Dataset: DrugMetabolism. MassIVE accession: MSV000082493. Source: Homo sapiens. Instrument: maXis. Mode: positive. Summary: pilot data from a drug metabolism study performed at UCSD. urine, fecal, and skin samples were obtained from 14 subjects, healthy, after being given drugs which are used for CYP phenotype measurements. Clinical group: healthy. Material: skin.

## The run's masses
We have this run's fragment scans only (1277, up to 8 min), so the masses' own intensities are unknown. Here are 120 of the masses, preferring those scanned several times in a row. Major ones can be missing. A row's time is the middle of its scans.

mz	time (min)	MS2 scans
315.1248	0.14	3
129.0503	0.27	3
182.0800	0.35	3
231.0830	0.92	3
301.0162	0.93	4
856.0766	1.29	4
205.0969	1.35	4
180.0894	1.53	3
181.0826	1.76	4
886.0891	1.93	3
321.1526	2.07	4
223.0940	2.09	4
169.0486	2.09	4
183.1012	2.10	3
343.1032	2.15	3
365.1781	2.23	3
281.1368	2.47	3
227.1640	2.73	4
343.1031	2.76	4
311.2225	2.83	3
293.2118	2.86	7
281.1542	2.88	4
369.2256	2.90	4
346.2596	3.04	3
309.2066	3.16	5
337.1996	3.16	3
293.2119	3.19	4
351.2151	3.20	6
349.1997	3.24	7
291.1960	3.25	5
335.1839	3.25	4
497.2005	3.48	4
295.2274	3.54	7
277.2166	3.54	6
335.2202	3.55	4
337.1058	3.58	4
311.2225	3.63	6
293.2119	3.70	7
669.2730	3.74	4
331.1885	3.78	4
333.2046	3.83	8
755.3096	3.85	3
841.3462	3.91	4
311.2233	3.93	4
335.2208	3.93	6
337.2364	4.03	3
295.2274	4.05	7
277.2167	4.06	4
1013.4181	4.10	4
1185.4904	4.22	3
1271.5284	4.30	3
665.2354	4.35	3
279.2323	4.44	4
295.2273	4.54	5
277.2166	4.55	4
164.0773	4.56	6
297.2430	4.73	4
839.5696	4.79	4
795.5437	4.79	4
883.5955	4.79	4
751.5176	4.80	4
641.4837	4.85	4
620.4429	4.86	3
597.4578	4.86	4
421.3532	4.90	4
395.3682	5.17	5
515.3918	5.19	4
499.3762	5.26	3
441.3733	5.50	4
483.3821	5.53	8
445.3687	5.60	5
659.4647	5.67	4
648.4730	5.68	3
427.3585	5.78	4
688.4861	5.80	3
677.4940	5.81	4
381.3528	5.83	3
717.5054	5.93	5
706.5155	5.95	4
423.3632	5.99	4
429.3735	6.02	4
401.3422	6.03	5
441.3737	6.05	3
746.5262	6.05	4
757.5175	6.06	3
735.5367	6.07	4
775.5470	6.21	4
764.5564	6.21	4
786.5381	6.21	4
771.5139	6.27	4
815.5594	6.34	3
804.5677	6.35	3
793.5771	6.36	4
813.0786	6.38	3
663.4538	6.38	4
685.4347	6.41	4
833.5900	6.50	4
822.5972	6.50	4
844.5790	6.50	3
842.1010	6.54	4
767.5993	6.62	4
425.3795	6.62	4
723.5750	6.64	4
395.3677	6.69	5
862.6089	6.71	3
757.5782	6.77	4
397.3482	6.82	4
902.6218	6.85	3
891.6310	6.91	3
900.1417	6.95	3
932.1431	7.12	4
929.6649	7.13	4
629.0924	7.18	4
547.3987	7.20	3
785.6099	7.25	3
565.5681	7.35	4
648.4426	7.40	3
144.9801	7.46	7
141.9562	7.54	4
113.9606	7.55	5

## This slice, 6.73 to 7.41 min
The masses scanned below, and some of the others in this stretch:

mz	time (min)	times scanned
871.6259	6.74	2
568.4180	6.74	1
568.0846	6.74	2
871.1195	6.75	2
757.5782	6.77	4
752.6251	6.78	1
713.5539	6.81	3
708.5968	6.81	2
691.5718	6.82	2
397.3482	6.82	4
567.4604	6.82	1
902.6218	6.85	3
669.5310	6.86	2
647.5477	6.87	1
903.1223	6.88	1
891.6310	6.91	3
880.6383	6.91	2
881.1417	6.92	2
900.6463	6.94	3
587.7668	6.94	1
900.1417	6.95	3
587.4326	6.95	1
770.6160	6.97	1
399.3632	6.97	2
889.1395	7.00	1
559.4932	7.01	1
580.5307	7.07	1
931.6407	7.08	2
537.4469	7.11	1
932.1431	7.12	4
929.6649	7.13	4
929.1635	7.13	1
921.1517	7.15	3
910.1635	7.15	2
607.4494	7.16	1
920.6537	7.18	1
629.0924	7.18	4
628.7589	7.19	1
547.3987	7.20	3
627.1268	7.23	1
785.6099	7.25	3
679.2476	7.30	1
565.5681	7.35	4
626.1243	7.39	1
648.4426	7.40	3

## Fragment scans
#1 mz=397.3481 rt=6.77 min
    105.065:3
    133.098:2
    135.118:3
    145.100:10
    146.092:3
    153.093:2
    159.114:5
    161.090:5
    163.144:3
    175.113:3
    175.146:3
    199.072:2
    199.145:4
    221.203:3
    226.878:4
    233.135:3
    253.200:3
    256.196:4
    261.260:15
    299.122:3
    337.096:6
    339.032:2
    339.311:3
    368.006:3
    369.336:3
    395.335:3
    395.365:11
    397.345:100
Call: Tentative composition C28H45O+. This scan alone may not settle the call.

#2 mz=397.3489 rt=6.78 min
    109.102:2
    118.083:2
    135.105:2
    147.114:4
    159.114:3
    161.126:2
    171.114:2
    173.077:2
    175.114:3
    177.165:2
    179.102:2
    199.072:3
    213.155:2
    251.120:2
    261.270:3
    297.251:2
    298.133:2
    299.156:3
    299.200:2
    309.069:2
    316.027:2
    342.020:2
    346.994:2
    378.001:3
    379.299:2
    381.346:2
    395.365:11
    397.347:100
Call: Tentative composition C28H45O+. This scan alone may not settle the call.

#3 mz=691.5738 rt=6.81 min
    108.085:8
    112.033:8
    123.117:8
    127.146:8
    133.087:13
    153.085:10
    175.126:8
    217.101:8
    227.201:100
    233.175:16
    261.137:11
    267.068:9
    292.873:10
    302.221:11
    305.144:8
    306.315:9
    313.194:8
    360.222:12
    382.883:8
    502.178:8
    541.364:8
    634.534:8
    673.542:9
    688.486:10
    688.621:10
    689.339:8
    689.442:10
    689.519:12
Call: Low-mass fragments fit 127.146 C9H19+, 123.117 C9H15+.

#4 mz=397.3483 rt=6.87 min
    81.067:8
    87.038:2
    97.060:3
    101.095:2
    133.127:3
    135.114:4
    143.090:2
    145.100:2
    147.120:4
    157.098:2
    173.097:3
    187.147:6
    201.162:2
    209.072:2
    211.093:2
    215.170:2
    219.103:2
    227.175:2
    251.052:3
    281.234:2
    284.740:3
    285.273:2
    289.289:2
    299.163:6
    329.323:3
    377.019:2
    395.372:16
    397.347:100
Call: Composition C28H45O+; not identified further. This scan alone may not settle the call.

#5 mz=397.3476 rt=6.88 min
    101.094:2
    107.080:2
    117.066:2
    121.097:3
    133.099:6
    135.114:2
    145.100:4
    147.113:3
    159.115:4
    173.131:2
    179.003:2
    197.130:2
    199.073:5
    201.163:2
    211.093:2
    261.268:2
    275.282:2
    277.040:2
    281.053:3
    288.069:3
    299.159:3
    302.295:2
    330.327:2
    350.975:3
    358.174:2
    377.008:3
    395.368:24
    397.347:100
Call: Composition C28H45O+; not identified further. This scan alone may not settle the call.

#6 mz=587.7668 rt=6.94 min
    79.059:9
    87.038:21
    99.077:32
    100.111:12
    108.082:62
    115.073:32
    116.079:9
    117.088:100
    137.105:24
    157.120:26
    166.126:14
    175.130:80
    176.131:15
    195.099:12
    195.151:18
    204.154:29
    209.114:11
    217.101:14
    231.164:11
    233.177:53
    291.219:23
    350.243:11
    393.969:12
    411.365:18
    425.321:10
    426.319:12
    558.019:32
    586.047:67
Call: Low-mass fragments fit 108.082 C7H10N+, 100.111 C6H14N+.

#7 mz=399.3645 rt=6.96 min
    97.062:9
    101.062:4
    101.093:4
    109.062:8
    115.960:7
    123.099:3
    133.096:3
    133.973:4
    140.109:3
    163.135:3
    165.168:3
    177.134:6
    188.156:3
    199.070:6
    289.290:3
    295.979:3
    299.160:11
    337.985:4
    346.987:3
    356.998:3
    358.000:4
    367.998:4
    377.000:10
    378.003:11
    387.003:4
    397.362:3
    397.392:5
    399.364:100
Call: Tentative composition C28H47O+. This scan alone may not settle the call.

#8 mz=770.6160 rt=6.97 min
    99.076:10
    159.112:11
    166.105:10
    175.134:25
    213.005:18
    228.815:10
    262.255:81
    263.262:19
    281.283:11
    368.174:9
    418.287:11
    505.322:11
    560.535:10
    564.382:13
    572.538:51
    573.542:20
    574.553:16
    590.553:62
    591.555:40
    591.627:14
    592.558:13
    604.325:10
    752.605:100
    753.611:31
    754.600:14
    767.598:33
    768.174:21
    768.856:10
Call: Likely the lipid HexCer 38:2;O3 (C44H83NO9, [M+H]+).
Peak assignments:
- 752.605 C44H82NO8+
- 590.553 C38H72NO3+
- 574.553 C38H72NO2+
- 572.538 C38H70NO2+
- 560.535 C37H70NO2+
- 281.283 C19H37O+

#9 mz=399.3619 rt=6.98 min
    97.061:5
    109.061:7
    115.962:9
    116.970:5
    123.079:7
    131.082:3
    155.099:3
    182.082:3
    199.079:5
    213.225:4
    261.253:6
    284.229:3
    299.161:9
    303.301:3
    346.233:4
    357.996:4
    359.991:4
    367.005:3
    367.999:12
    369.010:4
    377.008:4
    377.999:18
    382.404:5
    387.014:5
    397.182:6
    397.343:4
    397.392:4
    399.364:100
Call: Tentative composition C28H47O+. This scan alone may not settle the call.

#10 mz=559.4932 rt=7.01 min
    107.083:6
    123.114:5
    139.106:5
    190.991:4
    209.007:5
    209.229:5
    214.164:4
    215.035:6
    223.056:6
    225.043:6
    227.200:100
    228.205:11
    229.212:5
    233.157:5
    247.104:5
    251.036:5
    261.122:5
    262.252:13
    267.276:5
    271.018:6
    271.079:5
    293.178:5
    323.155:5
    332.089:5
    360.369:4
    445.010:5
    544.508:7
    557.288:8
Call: Tentative composition C33H67O6+.
Peak assignments:
- 227.200 C14H27O2+

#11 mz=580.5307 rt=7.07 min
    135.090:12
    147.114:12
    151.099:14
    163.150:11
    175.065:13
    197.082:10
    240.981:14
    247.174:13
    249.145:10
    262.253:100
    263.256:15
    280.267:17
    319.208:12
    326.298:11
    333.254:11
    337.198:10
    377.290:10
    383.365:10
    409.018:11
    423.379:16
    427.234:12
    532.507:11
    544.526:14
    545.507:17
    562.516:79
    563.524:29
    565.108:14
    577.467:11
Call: Tentative composition C36H70NO4+.

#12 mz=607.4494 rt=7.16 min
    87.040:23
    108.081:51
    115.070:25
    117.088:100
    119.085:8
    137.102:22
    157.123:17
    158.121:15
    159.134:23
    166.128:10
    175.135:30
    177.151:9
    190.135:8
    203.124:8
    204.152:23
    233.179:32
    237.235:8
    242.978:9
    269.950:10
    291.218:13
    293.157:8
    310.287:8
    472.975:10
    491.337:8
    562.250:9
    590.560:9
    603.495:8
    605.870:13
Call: Low-mass fragments fit 157.123 C9H17O2+, 108.081 C7H10N+.

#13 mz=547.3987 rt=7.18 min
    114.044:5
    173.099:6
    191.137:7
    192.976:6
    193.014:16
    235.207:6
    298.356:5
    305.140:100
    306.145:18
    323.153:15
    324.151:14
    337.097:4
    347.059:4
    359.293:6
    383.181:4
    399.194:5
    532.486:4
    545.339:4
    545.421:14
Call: [M+H]+ of C33H54O6; a weak lead is Tris(2-ethylhexyl)trimellitate, CCCCC(CC)COC(=O)c1ccc(C(=O)OCC(CC)CCCC)c(C(=O)OCC(CC)CCCC)c1 or something close to it.
Ranked candidates for C33H54O6 [M+H]+:
- Tris(2-ethylhexyl)trimellitate, CCCCC(CC)COC(=O)c1ccc(C(=O)OCC(CC)CCCC)c(C(=O)OCC(CC)CCCC)c1: 36%
- trioctyl benzene-1,2,4-tricarboxylate, CCCCCCCCOC(=O)c1ccc(C(=O)OCCCCCCCC)c(C(=O)OCCCCCCCC)c1: 20%
- CCCCCC(C)COC(=O)c1ccc(C(=O)OCCC(C)CCCC)c(C(=O)OCCCCC(C)CC)c1: 4%
- trioctan-2-yl benzene-1,2,4-tricarboxylate, CCCCCCC(C)OC(=O)c1ccc(C(=O)OC(C)CCCCCC)c(C(=O)OC(C)CCCCCC)c1: 3%
- not listed: 37%
Peak assignments:
- 359.293 C24H39O2+
- 305.140 C17H21O5+
- 235.207 C16H27O+
- 193.014 C9H5O5+

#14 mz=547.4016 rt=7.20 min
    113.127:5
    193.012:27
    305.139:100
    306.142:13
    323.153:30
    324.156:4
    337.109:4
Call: [M+H]+ of C33H54O6; a weak lead is Tris(2-ethylhexyl)trimellitate, CCCCC(CC)COC(=O)c1ccc(C(=O)OCC(CC)CCCC)c(C(=O)OCC(CC)CCCC)c1 or something close to it. This scan alone may not settle the call.
Ranked candidates for C33H54O6 [M+H]+:
- Tris(2-ethylhexyl)trimellitate, CCCCC(CC)COC(=O)c1ccc(C(=O)OCC(CC)CCCC)c(C(=O)OCC(CC)CCCC)c1: 34%
- trioctyl benzene-1,2,4-tricarboxylate, CCCCCCCCOC(=O)c1ccc(C(=O)OCCCCCCCC)c(C(=O)OCCCCCCCC)c1: 15%
- CCCCCC(C)COC(=O)c1ccc(C(=O)OCCC(C)CCCC)c(C(=O)OCCCCC(C)CC)c1: 4%
- tris(2-methylheptyl) benzene-1,2,4-tricarboxylate, CCCCCC(C)COC(=O)c1ccc(C(=O)OCC(C)CCCCC)c(C(=O)OCC(C)CCCCC)c1: 4%
- not listed: 43%
Peak assignments:
- 305.139 C17H21O5+
- 193.012 C9H5O5+

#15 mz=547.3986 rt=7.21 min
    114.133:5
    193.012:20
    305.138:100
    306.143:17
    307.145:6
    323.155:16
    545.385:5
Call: Likely formula C33H54O6 ([M+H]+, ion C33H55O6+).
Peak assignments:
- 305.138 C17H21O5+
- 193.012 C9H5O5+

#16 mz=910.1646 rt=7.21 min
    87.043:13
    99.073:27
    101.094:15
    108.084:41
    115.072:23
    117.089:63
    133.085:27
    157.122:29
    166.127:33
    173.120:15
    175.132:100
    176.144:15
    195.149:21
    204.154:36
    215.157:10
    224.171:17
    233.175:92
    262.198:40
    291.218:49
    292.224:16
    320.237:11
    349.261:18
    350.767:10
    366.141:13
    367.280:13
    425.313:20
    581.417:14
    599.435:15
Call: Low-mass fragments fit 87.043 C4H7O2+.

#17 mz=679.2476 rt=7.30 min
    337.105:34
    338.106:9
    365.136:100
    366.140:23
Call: Formula candidates: C29H43O18+ 0.15.

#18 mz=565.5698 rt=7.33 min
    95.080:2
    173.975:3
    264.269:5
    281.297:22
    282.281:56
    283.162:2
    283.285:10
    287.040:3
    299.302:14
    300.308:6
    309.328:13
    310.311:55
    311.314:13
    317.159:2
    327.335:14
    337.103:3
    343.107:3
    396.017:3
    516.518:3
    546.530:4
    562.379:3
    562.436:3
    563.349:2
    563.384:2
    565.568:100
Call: [M+H]+ of C36H72N2O2; probably N-[2-(hexadecanoylamino)ethyl]octadecanamide, CCCCCCCCCCCCCCCCCC(=O)NCCNC(=O)CCCCCCCCCCCCCCC or a near isomer.
Peak assignments:
- 565.568 C36H73N2O2+ precursor
- 327.335 C20H43N2O+
- 310.311 C20H40NO+
- 309.328 C20H41N2+
- 299.302 C18H39N2O+
- 282.281 C18H36NO+
- 264.269 C18H34N+

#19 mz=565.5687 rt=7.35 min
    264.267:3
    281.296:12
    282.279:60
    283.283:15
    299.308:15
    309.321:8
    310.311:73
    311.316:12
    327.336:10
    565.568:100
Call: [M+H]+ of C36H72N2O2; probably N-[2-(hexadecanoylamino)ethyl]octadecanamide, CCCCCCCCCCCCCCCCCC(=O)NCCNC(=O)CCCCCCCCCCCCCCC or a near isomer.
Peak assignments:
- 565.568 C36H73N2O2+ precursor
- 327.336 C20H43N2O+
- 310.311 C20H40NO+
- 282.279 C18H36NO+
- 281.296 C18H37N2+
- 264.267 C18H34N+

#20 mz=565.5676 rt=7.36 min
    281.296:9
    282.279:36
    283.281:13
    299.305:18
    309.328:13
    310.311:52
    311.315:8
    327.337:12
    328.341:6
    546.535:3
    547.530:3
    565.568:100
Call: [M+H]+ of C36H72N2O2; probably N-[2-(hexadecanoylamino)ethyl]octadecanamide, CCCCCCCCCCCCCCCCCC(=O)NCCNC(=O)CCCCCCCCCCCCCCC or a near isomer.
Peak assignments:
- 565.568 C36H73N2O2+ precursor
- 327.337 C20H43N2O+
- 310.311 C20H40NO+
- 309.328 C20H41N2+
- 299.305 C18H39N2O+
- 282.279 C18H36NO+
- 281.296 C18H37N2+

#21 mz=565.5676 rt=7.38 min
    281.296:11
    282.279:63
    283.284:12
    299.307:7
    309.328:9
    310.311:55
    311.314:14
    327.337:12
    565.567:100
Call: [M+H]+ of C36H72N2O2; probably N-[2-(hexadecanoylamino)ethyl]octadecanamide, CCCCCCCCCCCCCCCCCC(=O)NCCNC(=O)CCCCCCCCCCCCCCC or a near isomer. Likely class: Fatty Acyls.
Peak assignments:
- 565.567 C36H73N2O2+ precursor
- 327.337 C20H43N2O+
- 310.311 C20H40NO+
- 299.307 C18H39N2O+
- 282.279 C18H36NO+
- 281.296 C18H37N2+

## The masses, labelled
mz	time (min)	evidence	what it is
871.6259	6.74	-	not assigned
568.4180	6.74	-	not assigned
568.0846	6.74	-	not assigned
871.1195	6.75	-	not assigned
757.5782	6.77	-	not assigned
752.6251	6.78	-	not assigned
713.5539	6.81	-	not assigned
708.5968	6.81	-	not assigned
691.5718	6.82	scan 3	not assigned
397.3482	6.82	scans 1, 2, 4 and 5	tentatively C28H45O+
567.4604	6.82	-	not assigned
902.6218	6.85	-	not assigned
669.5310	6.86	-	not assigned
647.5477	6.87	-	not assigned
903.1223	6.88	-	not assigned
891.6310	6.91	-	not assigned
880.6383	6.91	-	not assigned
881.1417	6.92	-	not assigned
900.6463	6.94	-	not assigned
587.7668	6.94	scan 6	not assigned
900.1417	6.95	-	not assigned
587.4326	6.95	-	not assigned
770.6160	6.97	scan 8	likely HexCer 38:2;O3, C44H83NO9 [M+H]+
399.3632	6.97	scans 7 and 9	tentatively C28H47O+
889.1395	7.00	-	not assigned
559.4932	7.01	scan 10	tentatively C33H67O6+
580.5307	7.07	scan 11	tentatively C36H70NO4+
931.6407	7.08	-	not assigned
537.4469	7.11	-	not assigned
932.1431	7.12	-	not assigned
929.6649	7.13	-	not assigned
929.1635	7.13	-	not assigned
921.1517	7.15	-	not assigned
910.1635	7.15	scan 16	not assigned
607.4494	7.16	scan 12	not assigned
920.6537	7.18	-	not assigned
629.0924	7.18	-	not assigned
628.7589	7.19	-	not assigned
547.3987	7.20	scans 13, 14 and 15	tentatively Tris(2-ethylhexyl)trimellitate or an isomer, C33H54O6 [M+H]+, usually a lab contaminant
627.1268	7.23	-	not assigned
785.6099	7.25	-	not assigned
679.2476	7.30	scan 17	not assigned
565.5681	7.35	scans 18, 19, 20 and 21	likely N-[2-(hexadecanoylamino)ethyl]octadecanamide or an isomer, C36H72N2O2 [M+H]+, usually a lab contaminant
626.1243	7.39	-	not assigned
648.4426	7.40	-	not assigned